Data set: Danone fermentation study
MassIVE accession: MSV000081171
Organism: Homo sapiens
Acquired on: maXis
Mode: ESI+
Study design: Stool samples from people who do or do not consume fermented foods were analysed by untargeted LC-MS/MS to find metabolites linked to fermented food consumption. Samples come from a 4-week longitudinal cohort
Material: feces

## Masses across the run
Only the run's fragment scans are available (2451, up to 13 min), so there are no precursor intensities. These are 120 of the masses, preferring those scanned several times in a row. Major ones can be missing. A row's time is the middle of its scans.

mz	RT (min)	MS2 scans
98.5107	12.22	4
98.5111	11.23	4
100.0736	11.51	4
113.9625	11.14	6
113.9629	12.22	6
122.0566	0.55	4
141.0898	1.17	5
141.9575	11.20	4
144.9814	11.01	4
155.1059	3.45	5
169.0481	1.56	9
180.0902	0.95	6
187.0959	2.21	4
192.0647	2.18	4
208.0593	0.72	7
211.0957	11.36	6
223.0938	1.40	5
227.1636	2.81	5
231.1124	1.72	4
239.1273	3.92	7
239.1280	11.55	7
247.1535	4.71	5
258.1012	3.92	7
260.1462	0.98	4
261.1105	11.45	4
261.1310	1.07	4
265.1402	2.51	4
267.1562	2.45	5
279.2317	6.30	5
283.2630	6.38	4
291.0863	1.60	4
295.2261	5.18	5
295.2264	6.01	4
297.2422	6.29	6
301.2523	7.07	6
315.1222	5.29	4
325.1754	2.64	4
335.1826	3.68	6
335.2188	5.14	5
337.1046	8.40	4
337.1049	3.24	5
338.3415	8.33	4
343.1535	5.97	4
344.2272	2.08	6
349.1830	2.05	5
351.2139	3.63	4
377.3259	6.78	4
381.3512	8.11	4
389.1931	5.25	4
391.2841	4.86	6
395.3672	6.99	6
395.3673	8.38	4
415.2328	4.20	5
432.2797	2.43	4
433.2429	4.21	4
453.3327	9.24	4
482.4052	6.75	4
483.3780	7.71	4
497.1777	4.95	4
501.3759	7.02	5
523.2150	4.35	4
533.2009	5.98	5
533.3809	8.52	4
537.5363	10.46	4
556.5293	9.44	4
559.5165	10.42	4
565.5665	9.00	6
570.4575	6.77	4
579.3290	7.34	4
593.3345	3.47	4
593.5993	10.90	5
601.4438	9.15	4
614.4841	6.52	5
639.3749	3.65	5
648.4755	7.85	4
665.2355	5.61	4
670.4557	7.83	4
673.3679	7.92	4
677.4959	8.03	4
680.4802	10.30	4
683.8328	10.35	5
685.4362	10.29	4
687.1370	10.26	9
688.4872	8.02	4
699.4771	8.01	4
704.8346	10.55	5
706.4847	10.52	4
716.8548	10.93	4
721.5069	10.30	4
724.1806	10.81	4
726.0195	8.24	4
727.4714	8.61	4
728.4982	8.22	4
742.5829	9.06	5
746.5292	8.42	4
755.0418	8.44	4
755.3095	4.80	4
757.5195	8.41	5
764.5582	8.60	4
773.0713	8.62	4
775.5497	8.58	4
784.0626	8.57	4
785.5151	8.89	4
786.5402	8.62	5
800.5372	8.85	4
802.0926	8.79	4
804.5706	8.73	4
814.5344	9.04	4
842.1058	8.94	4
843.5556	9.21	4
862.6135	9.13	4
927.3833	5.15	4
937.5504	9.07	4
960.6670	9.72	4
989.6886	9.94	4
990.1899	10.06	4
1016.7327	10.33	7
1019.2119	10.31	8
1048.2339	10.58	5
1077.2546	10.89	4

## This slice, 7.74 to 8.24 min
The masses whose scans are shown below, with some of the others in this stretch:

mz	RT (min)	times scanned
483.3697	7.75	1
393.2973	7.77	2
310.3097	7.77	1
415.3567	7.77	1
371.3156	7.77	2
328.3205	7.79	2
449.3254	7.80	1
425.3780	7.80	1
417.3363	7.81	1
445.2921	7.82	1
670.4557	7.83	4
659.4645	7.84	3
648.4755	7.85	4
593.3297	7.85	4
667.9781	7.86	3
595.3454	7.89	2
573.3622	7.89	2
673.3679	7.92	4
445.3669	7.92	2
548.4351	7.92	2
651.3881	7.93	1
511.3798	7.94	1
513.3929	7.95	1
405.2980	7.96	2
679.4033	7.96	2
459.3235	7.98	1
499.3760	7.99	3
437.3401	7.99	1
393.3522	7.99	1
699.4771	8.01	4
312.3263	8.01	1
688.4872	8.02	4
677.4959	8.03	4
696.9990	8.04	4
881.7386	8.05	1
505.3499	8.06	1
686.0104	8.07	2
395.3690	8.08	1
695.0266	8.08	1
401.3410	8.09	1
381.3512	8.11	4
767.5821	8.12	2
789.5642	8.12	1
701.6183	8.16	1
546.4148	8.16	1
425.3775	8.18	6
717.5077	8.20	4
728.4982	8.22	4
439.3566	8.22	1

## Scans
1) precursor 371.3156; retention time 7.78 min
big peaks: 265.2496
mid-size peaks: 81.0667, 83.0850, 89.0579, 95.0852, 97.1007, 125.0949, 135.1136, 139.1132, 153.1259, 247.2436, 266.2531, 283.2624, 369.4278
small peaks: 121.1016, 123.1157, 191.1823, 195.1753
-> Ion C22H43O4+, likely [M+H]+ of C22H42O4; structure open.
Structure candidates for C22H42O4 [M+H]+, most likely first: 12-butanoyloxyoctadecanoic acid, CCCCCCC(CCCCCCCCCCC(=O)O)OC(=O)CCC 0.08 | 9-butanoyloxyoctadecanoic acid, CCCCCCCCCC(CCCCCCCC(=O)O)OC(=O)CCC 0.06 | none of these 0.86
Annotated peaks: 283.2624 C18H35O2+ (C4H8O2 lost) | 265.2496 C18H33O+ | 153.1259 C10H17O+ | 125.0949 C8H13O+ | 123.1157 C9H15+ | 97.1007 C7H13+ | 95.0852 C7H11+ | 83.0850 C6H11+

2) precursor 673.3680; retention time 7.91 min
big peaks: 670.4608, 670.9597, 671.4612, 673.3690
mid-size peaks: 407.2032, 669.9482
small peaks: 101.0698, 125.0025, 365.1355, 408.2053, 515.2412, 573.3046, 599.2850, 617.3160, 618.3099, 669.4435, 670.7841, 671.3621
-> Best ion formula, uncertain: C39H54NaO8+. This ion alone may not settle the call. Much of the strong signal is not assigned to this ion.

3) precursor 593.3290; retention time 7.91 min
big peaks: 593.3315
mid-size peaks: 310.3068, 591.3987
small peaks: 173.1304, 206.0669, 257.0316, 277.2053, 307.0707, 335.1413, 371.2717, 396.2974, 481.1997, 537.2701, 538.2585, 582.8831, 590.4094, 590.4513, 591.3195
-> Small ions: 173.1304 C13H17+. No confident formula. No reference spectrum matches.

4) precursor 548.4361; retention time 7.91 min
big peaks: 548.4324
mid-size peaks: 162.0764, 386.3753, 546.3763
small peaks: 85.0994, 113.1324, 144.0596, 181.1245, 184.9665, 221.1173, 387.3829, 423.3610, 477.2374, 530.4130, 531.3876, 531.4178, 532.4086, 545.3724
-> Small ions: 113.1324 C8H17+. No confident formula. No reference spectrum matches.

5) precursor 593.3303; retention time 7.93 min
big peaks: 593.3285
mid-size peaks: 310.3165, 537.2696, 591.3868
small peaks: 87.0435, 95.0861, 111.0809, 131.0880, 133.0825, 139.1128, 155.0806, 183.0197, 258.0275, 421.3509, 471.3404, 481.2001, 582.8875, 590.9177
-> Small ions: 155.0806 C7H11N2O2+, 87.0435 C4H7O2+. No confident formula. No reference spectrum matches.

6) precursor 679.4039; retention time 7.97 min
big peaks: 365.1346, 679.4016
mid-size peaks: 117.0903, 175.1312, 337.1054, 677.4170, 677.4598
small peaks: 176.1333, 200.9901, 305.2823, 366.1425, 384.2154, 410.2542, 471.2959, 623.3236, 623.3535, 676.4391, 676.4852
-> Best ion formula, uncertain: C37H59O11+. A better scan would help confirm this.
Annotated peaks: 679.4016 precursor | 366.1425 C22H22O5+• | 365.1346 C22H21O5+ | 337.1054 C20H17O5+ | 305.2823 C21H37O+ | 175.1312 C9H19O3+ | 117.0903 C6H13O2+

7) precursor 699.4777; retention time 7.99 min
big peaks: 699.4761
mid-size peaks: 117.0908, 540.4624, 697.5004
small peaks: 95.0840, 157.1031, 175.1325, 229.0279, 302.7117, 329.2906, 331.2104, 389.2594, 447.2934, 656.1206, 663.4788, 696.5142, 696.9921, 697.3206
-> Best ion formula, uncertain: C40H68NaO8+. This ion alone may not settle the call.

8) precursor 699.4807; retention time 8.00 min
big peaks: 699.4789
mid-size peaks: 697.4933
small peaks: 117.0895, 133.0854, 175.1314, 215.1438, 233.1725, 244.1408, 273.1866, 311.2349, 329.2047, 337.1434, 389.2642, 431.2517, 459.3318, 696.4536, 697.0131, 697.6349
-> Best ion formula, uncertain: C40H68NaO8+. This ion alone may not settle the call.

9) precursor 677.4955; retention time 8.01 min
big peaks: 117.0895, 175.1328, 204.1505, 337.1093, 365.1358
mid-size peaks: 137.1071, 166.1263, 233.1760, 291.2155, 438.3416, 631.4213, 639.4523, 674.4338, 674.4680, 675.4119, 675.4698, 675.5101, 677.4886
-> Best ion formula, uncertain: C40H69O8+. A better scan would help confirm this.

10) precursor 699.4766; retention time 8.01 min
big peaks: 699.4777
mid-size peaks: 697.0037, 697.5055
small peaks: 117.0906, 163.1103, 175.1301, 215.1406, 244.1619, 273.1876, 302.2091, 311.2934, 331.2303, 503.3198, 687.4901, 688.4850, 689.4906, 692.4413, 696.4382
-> Best ion formula, uncertain: C40H68NaO8+. This ion alone may not settle the call.

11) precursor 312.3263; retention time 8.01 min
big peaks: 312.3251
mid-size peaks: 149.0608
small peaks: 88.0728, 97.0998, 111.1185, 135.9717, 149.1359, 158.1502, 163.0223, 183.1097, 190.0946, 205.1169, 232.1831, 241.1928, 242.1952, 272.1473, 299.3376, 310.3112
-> Composition C20H42NO+; not identified further. A better scan would help confirm this.

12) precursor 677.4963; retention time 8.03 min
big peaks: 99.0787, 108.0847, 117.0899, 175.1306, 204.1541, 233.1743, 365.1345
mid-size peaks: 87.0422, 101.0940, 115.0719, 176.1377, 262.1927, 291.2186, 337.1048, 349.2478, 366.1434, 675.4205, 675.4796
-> Best ion formula, uncertain: C40H69O8+. A better scan would help confirm this.

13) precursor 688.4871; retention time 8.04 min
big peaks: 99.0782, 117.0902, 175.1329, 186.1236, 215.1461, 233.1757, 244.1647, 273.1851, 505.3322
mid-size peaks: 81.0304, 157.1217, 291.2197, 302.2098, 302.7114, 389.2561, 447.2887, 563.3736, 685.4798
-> Small ions: 157.1217 C9H17O2+, 117.0902 C6H13O2+. No confident formula. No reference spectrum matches.

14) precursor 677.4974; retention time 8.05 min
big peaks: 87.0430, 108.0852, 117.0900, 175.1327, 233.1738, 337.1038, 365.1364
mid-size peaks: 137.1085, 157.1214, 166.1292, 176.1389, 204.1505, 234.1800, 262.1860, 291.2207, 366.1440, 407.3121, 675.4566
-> Best ion formula, uncertain: C40H69O8+. A better scan would help confirm this.

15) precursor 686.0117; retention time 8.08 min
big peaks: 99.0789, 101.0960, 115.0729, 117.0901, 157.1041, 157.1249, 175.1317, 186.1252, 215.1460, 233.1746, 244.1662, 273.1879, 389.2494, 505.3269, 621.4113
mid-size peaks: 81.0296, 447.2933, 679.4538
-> Small ions: 117.0901 C6H13O2+, 101.0960 C6H13O+. No confident formula. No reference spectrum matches.

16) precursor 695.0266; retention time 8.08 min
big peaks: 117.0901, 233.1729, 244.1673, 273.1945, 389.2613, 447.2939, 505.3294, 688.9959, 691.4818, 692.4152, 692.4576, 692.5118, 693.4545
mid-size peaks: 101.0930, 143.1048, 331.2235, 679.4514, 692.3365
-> Small ions: 117.0901 C6H13O2+. No confident formula. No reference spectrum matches.

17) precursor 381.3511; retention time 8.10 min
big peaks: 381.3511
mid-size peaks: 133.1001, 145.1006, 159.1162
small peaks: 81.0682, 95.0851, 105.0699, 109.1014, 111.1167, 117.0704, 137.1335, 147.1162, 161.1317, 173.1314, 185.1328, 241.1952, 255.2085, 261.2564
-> Ion C28H45+, likely [M+H-2H2O]+ of C28H48O2; structure open.
Structure candidates for C28H48O2 [M+H-2H2O]+, most likely first: CC(C)C(C)CCC(C)C1CCC2C3C(O)C=C4CC(O)CCC4(C)C3CCC12C 0.10 | none of these 0.90
Annotated peaks: 381.3511 precursor | 261.2564 C19H33+ | 255.2085 C19H27+ | 173.1314 C13H17+ | 161.1317 C12H17+ | 159.1162 C12H15+ | 147.1162 C11H15+ | 145.1006 C11H13+ | 133.1001 C10H13+ | 111.1167 C8H15+ | 105.0699 C8H9+ | 95.0851 C7H11+

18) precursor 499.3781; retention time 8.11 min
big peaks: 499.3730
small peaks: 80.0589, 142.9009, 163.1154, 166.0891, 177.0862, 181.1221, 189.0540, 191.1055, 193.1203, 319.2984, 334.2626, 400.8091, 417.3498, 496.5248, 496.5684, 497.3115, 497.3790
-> Best ion formula, uncertain: C32H51O4+.

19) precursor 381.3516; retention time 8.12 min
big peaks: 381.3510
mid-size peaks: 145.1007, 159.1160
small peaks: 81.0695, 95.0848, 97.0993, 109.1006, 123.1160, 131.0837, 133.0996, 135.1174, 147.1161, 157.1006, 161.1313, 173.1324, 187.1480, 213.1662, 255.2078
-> Ion C28H45+, likely [M+H-2H2O]+ of C28H48O2; structure open. Class: Steroids and steroid derivatives.
Structure candidates for C28H48O2 [M+H-2H2O]+, most likely first: CC(C)C(C)CCC(C)C1CCC2C3C(O)C=C4CC(O)CCC4(C)C3CCC12C 0.10 | none of these 0.90
Annotated peaks: 381.3510 precursor | 255.2078 C19H27+ | 161.1313 C12H17+ | 159.1160 C12H15+ | 157.1006 C12H13+ | 147.1161 C11H15+ | 145.1007 C11H13+ | 133.0996 C10H13+ | 131.0837 C10H11+ | 123.1160 C9H15+ | 109.1006 C8H13+ | 95.0848 C7H11+ | 81.0695 C6H9+

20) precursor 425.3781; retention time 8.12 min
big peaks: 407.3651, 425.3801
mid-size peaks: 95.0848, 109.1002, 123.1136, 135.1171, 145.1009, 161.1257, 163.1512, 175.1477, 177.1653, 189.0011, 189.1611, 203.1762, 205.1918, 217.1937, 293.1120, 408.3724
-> Mass differences fit H2O to 407.3651. Small ions: 109.1002 C8H13+, 95.0848 C7H11+. No confident formula. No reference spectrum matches.

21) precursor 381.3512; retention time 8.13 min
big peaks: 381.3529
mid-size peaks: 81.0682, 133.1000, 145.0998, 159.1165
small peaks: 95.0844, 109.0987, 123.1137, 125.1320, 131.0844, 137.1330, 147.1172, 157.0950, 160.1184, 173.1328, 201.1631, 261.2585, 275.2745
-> Small ions: 145.0998 C11H13+, 133.1000 C10H13+, 131.0844 C10H11+, 125.1320 C9H17+, 95.0844 C7H11+. No confident formula. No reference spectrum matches.

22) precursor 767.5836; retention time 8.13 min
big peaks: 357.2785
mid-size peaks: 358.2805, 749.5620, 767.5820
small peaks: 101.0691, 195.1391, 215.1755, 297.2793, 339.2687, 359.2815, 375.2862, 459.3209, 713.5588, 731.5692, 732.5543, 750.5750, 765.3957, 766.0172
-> Ion C48H79O7+, likely [M+H]+ of C48H78O7; structure open.

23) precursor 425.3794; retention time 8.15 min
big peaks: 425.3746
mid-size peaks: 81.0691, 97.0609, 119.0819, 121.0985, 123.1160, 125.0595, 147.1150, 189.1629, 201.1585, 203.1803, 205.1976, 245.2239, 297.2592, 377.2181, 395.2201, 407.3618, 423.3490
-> Composition C30H49O+; not identified further. A better scan would help confirm this.

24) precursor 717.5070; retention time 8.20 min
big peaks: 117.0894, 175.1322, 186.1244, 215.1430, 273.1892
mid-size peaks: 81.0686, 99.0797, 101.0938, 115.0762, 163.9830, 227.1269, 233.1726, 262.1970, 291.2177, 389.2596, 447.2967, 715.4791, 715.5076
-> Small ions: 99.0797 C6H11O+, 81.0686 C6H9+. No confident formula. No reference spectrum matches.

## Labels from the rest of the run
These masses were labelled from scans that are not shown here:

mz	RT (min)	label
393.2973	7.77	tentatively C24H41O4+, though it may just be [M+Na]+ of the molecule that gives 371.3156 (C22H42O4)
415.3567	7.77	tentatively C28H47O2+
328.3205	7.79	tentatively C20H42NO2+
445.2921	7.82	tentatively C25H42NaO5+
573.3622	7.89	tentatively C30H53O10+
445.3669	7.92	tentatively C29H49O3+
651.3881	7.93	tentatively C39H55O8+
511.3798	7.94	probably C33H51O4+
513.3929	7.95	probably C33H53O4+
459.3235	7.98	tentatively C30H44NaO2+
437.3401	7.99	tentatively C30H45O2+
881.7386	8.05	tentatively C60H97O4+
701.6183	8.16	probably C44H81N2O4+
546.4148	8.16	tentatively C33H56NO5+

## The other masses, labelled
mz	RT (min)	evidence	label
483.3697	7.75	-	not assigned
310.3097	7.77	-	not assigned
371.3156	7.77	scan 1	probably C22H42O4 [M+H]+
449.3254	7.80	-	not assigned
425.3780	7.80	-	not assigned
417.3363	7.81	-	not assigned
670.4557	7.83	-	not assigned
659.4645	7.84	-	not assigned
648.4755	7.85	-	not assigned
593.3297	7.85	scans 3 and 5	not assigned
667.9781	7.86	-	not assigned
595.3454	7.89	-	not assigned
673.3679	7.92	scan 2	tentatively C39H54NaO8+ (the spectrum may be mixed)
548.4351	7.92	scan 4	not assigned
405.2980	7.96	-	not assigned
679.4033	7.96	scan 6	tentatively C37H59O11+
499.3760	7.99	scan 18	tentatively C32H51O4+
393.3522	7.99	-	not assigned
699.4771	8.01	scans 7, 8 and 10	tentatively C40H68NaO8+
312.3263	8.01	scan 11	probably C20H42NO+
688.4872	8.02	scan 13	not assigned
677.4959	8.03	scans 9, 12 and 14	tentatively C40H69O8+
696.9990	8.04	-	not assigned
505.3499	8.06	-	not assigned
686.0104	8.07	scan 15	not assigned
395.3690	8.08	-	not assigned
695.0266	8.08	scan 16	not assigned
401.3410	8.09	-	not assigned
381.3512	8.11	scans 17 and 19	probably C28H48O2 [M+H-2H2O]+
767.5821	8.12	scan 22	probably C48H78O7 [M+H]+
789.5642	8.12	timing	probably [M+Na]+ of the molecule that gives 767.5821 (C48H78O7)
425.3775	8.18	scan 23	probably C30H49O+
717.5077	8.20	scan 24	not assigned
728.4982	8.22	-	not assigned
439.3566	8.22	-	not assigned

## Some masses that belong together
- At 8.12 min, 2 masses probably come from one molecule, C48H78O7: 767.5821 [M+H]+ and 789.5642 [M+Na]+.